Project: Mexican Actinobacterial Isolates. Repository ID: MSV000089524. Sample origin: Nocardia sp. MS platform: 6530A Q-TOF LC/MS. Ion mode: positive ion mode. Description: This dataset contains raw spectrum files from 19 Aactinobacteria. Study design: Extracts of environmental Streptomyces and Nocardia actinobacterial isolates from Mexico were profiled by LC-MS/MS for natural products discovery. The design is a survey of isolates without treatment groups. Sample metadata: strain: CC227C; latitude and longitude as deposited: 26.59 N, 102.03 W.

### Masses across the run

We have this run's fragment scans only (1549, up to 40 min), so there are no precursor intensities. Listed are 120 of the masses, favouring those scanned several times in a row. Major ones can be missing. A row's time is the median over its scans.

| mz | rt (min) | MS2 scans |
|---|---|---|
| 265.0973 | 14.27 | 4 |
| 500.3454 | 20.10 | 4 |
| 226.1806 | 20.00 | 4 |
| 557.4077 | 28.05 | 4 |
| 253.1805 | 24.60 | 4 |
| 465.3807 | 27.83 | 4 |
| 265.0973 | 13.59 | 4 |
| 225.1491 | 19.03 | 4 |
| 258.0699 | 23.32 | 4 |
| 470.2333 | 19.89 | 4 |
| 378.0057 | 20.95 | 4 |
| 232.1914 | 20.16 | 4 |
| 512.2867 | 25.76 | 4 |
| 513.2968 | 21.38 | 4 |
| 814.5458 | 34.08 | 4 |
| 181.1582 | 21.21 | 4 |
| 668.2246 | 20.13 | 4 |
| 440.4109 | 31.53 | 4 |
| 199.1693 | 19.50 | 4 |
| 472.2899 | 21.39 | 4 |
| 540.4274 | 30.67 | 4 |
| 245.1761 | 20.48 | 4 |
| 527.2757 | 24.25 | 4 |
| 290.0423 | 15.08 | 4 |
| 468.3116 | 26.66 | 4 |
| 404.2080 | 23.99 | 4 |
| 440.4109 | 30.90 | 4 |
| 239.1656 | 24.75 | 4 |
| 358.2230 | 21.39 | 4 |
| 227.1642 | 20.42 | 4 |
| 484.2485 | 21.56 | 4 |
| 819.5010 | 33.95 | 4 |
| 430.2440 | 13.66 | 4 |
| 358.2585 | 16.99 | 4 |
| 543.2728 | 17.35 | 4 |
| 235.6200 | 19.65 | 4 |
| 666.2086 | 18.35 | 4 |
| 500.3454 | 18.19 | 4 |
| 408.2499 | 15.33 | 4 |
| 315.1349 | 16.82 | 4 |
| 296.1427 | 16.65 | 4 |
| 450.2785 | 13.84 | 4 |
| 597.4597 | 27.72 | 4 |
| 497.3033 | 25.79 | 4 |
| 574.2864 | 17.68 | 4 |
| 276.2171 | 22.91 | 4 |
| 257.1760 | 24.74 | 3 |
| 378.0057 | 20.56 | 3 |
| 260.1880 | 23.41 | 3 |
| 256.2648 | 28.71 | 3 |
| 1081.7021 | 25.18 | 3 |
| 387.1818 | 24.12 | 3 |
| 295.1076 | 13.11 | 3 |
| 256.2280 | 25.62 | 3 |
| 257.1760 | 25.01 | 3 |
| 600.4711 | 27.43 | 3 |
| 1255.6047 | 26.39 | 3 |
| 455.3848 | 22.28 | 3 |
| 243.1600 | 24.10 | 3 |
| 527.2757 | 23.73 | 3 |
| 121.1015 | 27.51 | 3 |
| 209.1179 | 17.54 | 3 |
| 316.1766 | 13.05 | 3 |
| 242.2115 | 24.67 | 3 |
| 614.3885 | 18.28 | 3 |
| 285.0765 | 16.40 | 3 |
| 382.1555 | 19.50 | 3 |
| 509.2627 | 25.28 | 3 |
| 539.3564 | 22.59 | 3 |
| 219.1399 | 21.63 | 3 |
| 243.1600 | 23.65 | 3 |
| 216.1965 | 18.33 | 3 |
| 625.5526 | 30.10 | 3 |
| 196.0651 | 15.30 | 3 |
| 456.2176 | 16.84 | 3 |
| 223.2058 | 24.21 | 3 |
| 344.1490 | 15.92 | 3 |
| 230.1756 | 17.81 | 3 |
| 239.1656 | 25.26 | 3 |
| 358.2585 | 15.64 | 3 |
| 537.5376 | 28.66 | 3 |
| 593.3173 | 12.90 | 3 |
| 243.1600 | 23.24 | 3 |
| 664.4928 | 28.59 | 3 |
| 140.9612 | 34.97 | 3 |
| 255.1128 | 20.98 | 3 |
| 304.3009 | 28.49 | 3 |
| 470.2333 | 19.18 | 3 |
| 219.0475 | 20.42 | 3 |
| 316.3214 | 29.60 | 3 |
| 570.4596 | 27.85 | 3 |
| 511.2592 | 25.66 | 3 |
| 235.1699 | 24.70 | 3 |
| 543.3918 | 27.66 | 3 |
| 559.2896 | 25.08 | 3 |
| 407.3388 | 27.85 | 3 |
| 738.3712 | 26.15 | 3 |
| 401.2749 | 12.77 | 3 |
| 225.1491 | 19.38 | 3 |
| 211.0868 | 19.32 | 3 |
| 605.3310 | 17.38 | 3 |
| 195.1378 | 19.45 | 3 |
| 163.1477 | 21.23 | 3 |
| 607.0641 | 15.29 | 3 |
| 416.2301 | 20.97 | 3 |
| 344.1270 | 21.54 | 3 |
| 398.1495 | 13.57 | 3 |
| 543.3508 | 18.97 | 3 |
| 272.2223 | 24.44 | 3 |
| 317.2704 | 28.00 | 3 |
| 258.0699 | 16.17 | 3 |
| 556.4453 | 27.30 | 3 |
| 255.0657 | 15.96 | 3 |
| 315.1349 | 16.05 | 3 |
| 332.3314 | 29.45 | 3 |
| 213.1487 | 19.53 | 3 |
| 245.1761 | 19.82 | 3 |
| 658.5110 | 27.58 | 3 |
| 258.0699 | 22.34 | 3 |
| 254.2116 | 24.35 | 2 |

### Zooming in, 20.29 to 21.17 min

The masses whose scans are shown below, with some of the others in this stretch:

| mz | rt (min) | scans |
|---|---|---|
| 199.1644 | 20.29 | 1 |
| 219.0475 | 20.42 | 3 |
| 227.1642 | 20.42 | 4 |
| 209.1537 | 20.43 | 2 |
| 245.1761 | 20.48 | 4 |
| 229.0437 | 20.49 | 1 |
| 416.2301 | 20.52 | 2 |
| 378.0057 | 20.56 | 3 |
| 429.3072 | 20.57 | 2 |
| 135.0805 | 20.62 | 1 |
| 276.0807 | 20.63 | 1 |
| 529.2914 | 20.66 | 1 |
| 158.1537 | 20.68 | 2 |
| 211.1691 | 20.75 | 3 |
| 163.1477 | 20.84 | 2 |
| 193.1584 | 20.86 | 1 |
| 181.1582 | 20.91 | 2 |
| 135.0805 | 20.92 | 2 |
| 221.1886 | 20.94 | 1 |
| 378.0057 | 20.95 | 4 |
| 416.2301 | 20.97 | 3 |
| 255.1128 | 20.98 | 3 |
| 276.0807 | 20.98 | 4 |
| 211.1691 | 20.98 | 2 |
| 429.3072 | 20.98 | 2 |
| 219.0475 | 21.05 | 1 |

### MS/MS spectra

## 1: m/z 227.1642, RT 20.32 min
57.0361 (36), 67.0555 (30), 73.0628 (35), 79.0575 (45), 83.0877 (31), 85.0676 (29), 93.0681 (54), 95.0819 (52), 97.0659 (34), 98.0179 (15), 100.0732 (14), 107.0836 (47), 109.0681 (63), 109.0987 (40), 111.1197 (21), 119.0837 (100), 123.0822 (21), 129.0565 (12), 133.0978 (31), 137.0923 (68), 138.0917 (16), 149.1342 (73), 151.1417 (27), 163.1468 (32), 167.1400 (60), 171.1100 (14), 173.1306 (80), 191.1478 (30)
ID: Ion formula C13H23O3+; adduct and structure open. Much of the strong signal is not assigned to this ion.

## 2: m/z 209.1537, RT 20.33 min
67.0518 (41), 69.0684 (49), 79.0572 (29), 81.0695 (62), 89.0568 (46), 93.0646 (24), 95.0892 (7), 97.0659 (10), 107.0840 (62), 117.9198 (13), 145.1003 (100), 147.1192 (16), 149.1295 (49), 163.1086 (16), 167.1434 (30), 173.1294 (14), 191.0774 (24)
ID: Ion C13H21O2+, likely [M+H]+ of C13H20O2; structure open.
Annotated peaks:
- 167.1434: C11H19O+ (C2H2O lost)
- 145.1003: C11H13+
- 107.0840: C8H11+ (C5H10O2 lost)
- 97.0659: C6H9O+ (C7H12O lost)
- 81.0695: C6H9+ (C7H12O2 lost)
- 69.0684: C5H9+ (C8H12O2 lost)

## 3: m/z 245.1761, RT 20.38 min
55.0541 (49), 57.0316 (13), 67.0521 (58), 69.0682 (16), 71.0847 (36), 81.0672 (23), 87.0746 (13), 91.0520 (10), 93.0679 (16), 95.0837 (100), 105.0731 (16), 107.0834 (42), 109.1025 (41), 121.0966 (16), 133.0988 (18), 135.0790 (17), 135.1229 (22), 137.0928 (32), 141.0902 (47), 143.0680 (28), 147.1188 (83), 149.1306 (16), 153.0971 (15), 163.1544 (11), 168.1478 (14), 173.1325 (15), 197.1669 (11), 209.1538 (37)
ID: Best ion formula, uncertain: C13H25O4+. Much of the strong signal is not assigned to this ion.

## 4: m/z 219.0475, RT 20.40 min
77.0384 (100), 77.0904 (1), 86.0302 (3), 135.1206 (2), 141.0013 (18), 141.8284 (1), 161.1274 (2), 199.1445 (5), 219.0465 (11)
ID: [M+H]+ of C12H10O2S, probably Diphenylsulfone, O=S(=O)(c1ccccc1)c1ccccc1. Likely class: Benzene and substituted derivatives.
Chance of each structure for C12H10O2S [M+H]+:
- Diphenylsulfone, O=S(=O)(c1ccccc1)c1ccccc1: 73%
- none of these: 27%
Annotated peaks:
- 219.0465: precursor
- 141.0013: C6H5O2S+ from *S(=O)(=O)c1ccccc1
- 77.0384: C6H5+ phenyl

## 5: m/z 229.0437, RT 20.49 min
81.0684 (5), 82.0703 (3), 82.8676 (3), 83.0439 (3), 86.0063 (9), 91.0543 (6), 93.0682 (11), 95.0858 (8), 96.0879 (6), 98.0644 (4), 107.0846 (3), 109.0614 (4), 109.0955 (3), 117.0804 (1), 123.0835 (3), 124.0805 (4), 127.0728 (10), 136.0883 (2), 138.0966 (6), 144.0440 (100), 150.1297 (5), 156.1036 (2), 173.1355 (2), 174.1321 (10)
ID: [M+H]+ of C12H8N2OS, probably Indothiazinone, O=C(c1nccs1)c1c[nH]c2ccccc12.
Chance of each structure for C12H8N2OS [M+H]+:
- Indothiazinone, O=C(c1nccs1)c1c[nH]c2ccccc12: 70%
- none of these: 30%
Annotated peaks:
- 144.0440: C9H6NO+ from *C(=O)c1c[nH]c2ccccc12
- 86.0063: C3H4NS+ (C9H5NO lost)

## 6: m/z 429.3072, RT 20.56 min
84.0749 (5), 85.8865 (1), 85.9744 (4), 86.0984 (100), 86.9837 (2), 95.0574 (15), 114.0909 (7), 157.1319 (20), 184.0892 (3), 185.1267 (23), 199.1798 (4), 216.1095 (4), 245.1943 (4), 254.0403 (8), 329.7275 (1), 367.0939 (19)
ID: Best ion formula, uncertain: C21H41N4O5+. A better scan would help confirm this. Much of the strong signal is not assigned to this ion.

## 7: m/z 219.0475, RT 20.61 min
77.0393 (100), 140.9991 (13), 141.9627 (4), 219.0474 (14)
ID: [M+H]+ of C12H10O2S: Diphenylsulfone, O=S(=O)(c1ccccc1)c1ccccc1.
Chance of each structure for C12H10O2S [M+H]+:
- Diphenylsulfone, O=S(=O)(c1ccccc1)c1ccccc1: 96%
- none of these: 4%
Annotated peaks:
- 219.0474: precursor
- 140.9991: C6H5O2S+ from *S(=O)(=O)c1ccccc1
- 77.0393: C6H5+ phenyl

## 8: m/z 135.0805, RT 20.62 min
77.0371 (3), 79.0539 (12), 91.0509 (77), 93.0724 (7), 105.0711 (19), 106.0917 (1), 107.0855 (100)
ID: Ion C9H11O+, likely [M+H]+ of C9H10O; structure open. Likely class: Benzene and substituted derivatives.
Chance of each structure for C9H10O [M+H]+:
- 3,4-Dimethylbenzaldehyde, Cc1ccc(C=O)cc1C: 10%
- 2,4-Dimethylbenzaldehyde, Cc1ccc(C=O)c(C)c1: 10%
- none of these: 80%
Annotated peaks:
- 107.0855: C8H11+ (CO lost)
- 105.0711: C8H9+ (CH2O lost)
- 79.0539: C6H7+ (C3H4O lost)

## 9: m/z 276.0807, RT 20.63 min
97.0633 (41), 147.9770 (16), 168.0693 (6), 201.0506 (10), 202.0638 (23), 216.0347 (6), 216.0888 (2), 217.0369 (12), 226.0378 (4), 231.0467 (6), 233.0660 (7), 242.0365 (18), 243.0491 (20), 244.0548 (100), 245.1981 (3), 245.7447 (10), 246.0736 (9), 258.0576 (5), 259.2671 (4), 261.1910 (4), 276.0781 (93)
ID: [M+H]+ of C13H13N3O2S, probably Collismycin A, COc1cc(-c2ccccn2)nc(C=NO)c1SC.
Chance of each structure for C13H13N3O2S [M+H]+:
- Collismycin A, COc1cc(-c2ccccn2)nc(C=NO)c1SC: 83%
- none of these: 17%
Annotated peaks:
- 276.0781: precursor
- 244.0548: C12H10N3OS+ (CH4O lost)
- 242.0365: C12H8N3OS+

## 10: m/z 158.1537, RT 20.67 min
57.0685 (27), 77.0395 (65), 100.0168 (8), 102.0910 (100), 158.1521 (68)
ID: Ion C9H20NO+, likely [M+H]+ of C9H19NO; structure open.
Chance of each structure for C9H19NO [M+H]+:
- N,N-dibutylformamide, CCCCN(C=O)CCCC: 29%
- N-tert-butyl-2,2-dimethylpropanamide, CC(C)(C)NC(=O)C(C)(C)C: 5%
- none of these: 66%
Annotated peaks:
- 158.1521: precursor
- 102.0910: C5H12NO+ (C4H8 lost)
- 57.0685: C4H9+ (C5H11NO lost)

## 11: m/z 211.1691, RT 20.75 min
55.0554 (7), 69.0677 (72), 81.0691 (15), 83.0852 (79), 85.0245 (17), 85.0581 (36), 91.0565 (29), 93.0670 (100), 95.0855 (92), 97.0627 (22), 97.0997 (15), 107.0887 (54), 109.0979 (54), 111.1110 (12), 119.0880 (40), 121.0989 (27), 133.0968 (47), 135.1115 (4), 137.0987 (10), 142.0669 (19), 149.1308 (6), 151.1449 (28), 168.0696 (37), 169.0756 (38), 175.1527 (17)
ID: Ion formula C13H23O2+; adduct and structure open. Much of the strong signal is not assigned to this ion.

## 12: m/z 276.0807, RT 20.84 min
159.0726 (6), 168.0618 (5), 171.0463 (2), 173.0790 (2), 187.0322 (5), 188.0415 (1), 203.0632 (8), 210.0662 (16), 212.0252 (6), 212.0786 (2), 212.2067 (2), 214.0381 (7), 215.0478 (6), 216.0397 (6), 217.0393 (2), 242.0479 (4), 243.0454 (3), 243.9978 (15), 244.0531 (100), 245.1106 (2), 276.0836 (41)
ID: Formula C13H13N3O2S, ion [M+H]+. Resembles Collismycin A (COc1cc(-c2ccccn2)nc(C=NO)c1SC) but not peak for peak; possibly an isomer.
Annotated peaks:
- 244.0531: C12H10N3OS+ (CH4O lost)
- 210.0662: C12H8N3O+
- 187.0322: C10H7N2S+ (C3H7NO2 lost)

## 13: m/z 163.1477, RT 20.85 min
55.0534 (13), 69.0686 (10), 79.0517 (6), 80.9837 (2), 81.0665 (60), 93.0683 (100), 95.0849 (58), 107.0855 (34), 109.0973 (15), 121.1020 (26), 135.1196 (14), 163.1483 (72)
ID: Ion formula C12H19+; adduct and structure open.
Annotated peaks:
- 163.1483: precursor
- 121.1020: C9H13+ (C3H6 lost)
- 107.0855: C8H11+ (C4H8 lost)
- 95.0849: C7H11+ (C5H8 lost)
- 93.0683: C7H9+ (C5H10 lost)
- 69.0686: C5H9+ (C7H10 lost)
- 55.0534: C4H7+ (C8H12 lost)

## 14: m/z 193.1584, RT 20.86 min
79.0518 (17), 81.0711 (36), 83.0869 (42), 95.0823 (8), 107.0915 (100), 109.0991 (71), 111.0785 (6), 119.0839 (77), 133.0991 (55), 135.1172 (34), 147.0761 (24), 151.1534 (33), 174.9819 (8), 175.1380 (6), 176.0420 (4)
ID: Ion formula C13H21O+; adduct and structure open. This ion alone may not settle the call.
Annotated peaks:
- 135.1172: C10H15+ (C3H6O lost)
- 133.0991: C10H13+ (C3H8O lost)
- 119.0839: C9H11+ (C4H10O lost)
- 111.0785: C7H11O+ (C6H10 lost)
- 109.0991: C8H13+ (C5H8O lost)
- 83.0869: C6H11+ (C7H10O lost)
- 81.0711: C6H9+ (C7H12O lost)

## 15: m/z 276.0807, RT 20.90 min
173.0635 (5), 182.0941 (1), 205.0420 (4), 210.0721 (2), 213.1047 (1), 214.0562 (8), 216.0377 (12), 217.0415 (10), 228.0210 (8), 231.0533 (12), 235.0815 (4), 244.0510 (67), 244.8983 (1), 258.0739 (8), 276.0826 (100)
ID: Formula C13H13N3O2S, ion [M+H]+. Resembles Collismycin A (COc1cc(-c2ccccn2)nc(C=NO)c1SC) but not peak for peak; possibly an isomer. (Organoheterocyclic compounds > Pyridines and derivatives).
Annotated peaks:
- 276.0826: precursor
- 244.0510: C12H10N3OS+ (CH4O lost)
- 217.0415: C11H9N2OS+ (C2H5NO lost)

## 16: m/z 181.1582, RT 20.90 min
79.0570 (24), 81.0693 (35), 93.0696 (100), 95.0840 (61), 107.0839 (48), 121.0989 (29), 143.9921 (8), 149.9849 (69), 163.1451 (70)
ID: Ion formula C12H21O+; adduct and structure open.
Annotated peaks:
- 107.0839: C8H11+ (C4H10O lost)
- 95.0840: C7H11+ (C5H10O lost)
- 93.0696: C7H9+ (C5H12O lost)
- 81.0693: C6H9+ (C6H12O lost)

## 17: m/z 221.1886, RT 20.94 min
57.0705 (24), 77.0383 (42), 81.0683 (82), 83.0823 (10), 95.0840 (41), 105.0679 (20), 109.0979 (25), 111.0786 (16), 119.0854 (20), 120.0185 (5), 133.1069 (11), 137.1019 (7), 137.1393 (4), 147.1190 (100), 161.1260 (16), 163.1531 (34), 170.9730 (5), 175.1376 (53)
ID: Ion formula C15H25O+; adduct and structure open.

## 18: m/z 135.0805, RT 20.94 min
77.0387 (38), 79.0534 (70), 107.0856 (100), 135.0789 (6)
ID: Ion C9H11O+, likely [M+H]+ of C9H10O; structure open.
Chance of each structure for C9H10O [M+H]+:
- 2,4-Dimethylbenzaldehyde, Cc1ccc(C=O)c(C)c1: 38%
- 4-Ethylbenzaldehyde, CCc1ccc(C=O)cc1: 14%
- 1,4,5,6-tetrahydroinden-2-one, O=C1C=C2CCCC=C2C1: 8%
- none of these: 40%
Annotated peaks:
- 135.0789: precursor
- 107.0856: C8H11+ (CO lost)
- 79.0534: C6H7+ (C3H4O lost)
- 77.0387: C6H5+ (C3H6O lost)

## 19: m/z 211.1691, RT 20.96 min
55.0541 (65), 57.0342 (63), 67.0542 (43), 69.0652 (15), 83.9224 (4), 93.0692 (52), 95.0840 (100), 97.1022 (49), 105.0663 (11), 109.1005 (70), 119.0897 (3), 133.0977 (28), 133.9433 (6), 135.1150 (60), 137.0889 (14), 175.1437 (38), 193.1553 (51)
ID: Ion formula C13H23O2+; adduct and structure open.
Annotated peaks:
- 135.1150: C10H15+ (C3H8O2 lost)
- 109.1005: C8H13+ (C5H10O2 lost)
- 97.1022: C7H13+ (C6H10O2 lost)
- 95.0840: C7H11+ (C6H12O2 lost)
- 93.0692: C7H9+ (C6H14O2 lost)
- 67.0542: C5H7+ (C8H16O2 lost)
- 57.0342: C3H5O+ (C10H18O lost)
- 55.0541: C4H7+ (C9H16O2 lost)

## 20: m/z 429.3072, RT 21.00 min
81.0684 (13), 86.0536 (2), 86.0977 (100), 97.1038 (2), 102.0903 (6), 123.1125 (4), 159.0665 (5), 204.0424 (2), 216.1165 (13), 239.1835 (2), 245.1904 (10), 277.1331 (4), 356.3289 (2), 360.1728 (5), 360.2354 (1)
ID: Ion C21H41N4O5+, likely [M+H]+ of C21H40N4O5; structure open. A better scan would help confirm this.
Annotated peaks:
- 102.0903: C5H12NO+
- 86.0977: C5H12N+
- 81.0684: C6H9+

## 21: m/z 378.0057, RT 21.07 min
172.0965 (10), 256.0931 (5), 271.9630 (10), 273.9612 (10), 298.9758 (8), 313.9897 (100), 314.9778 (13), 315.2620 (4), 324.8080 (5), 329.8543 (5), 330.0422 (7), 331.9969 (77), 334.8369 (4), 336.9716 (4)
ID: Neutral losses: CH2O2 to 331.9969, CH2O2 + H2O to 313.9897. No confident formula. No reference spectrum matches.

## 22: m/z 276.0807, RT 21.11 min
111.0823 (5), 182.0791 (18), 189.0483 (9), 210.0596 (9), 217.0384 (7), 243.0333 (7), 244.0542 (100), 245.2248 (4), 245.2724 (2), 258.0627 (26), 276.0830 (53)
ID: [M+H]+ of C13H13N3O2S, probably Collismycin A, COc1cc(-c2ccccn2)nc(C=NO)c1SC.
Chance of each structure for C13H13N3O2S [M+H]+:
- Collismycin A, COc1cc(-c2ccccn2)nc(C=NO)c1SC: 84%
- none of these: 16%
Annotated peaks:
- 244.0542: C12H10N3OS+ (CH4O lost)
- 210.0596: C10H12NO2S+ (C3H2N2 lost)
- 189.0483: C10H9N2S+ (C3H5NO2 lost)

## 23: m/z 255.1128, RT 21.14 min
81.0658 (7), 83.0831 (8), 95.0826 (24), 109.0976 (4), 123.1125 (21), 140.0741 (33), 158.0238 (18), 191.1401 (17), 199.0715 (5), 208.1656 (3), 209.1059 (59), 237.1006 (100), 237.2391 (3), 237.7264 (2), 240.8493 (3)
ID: Ion C15H15N2O2+, likely [M+H]+ of C15H14N2O2; structure open.
Annotated peaks:
- 237.1006: C15H13N2O+ (H2O lost)
- 209.1059: C14H13N2+ (CH2O2 lost)

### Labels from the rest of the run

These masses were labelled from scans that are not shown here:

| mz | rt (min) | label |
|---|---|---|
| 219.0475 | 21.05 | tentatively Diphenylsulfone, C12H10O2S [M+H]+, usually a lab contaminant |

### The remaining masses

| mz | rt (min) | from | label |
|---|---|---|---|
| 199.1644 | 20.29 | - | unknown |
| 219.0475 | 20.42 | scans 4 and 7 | likely Diphenylsulfone, C12H10O2S [M+H]+, usually a lab contaminant |
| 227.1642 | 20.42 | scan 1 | probably C13H23O3+ (the spectrum may be mixed) |
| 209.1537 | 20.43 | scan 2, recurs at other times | probably C13H20O2 [M+H]+ (perhaps background, or a peak's tail) |
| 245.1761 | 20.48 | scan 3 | tentatively C13H25O4+ (the spectrum may be mixed) |
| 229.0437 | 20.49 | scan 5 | likely Indothiazinone, C12H8N2OS [M+H]+ |
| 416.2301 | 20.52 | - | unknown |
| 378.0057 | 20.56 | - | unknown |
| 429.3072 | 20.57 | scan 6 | tentatively C21H41N4O5+ (the spectrum may be mixed) |
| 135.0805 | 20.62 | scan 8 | probably C9H10O [M+H]+ |
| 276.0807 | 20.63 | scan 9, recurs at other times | likely Collismycin A, C13H13N3O2S [M+H]+ (perhaps background, or a peak's tail) |
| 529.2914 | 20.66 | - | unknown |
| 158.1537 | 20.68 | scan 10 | probably C9H19NO [M+H]+ |
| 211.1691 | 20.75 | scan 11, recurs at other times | probably C13H23O2+ (the spectrum may be mixed) (perhaps background, or a peak's tail) |
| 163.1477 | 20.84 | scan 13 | C12H19+ |
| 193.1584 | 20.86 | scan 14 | probably C13H21O+ |
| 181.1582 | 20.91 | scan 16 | C12H21O+ |
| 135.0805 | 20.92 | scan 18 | probably C9H10O [M+H]+ |
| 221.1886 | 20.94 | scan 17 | probably C15H25O+ |
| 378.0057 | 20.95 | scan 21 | unknown |
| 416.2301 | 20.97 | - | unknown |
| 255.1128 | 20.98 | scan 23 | probably C15H14N2O2 [M+H]+ |
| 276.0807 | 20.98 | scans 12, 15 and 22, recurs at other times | likely Collismycin A, C13H13N3O2S [M+H]+ (perhaps background, or a peak's tail) |
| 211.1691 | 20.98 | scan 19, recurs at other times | C13H23O2+ (perhaps background, or a peak's tail) |
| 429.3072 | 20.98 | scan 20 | probably C21H40N4O5 [M+H]+ |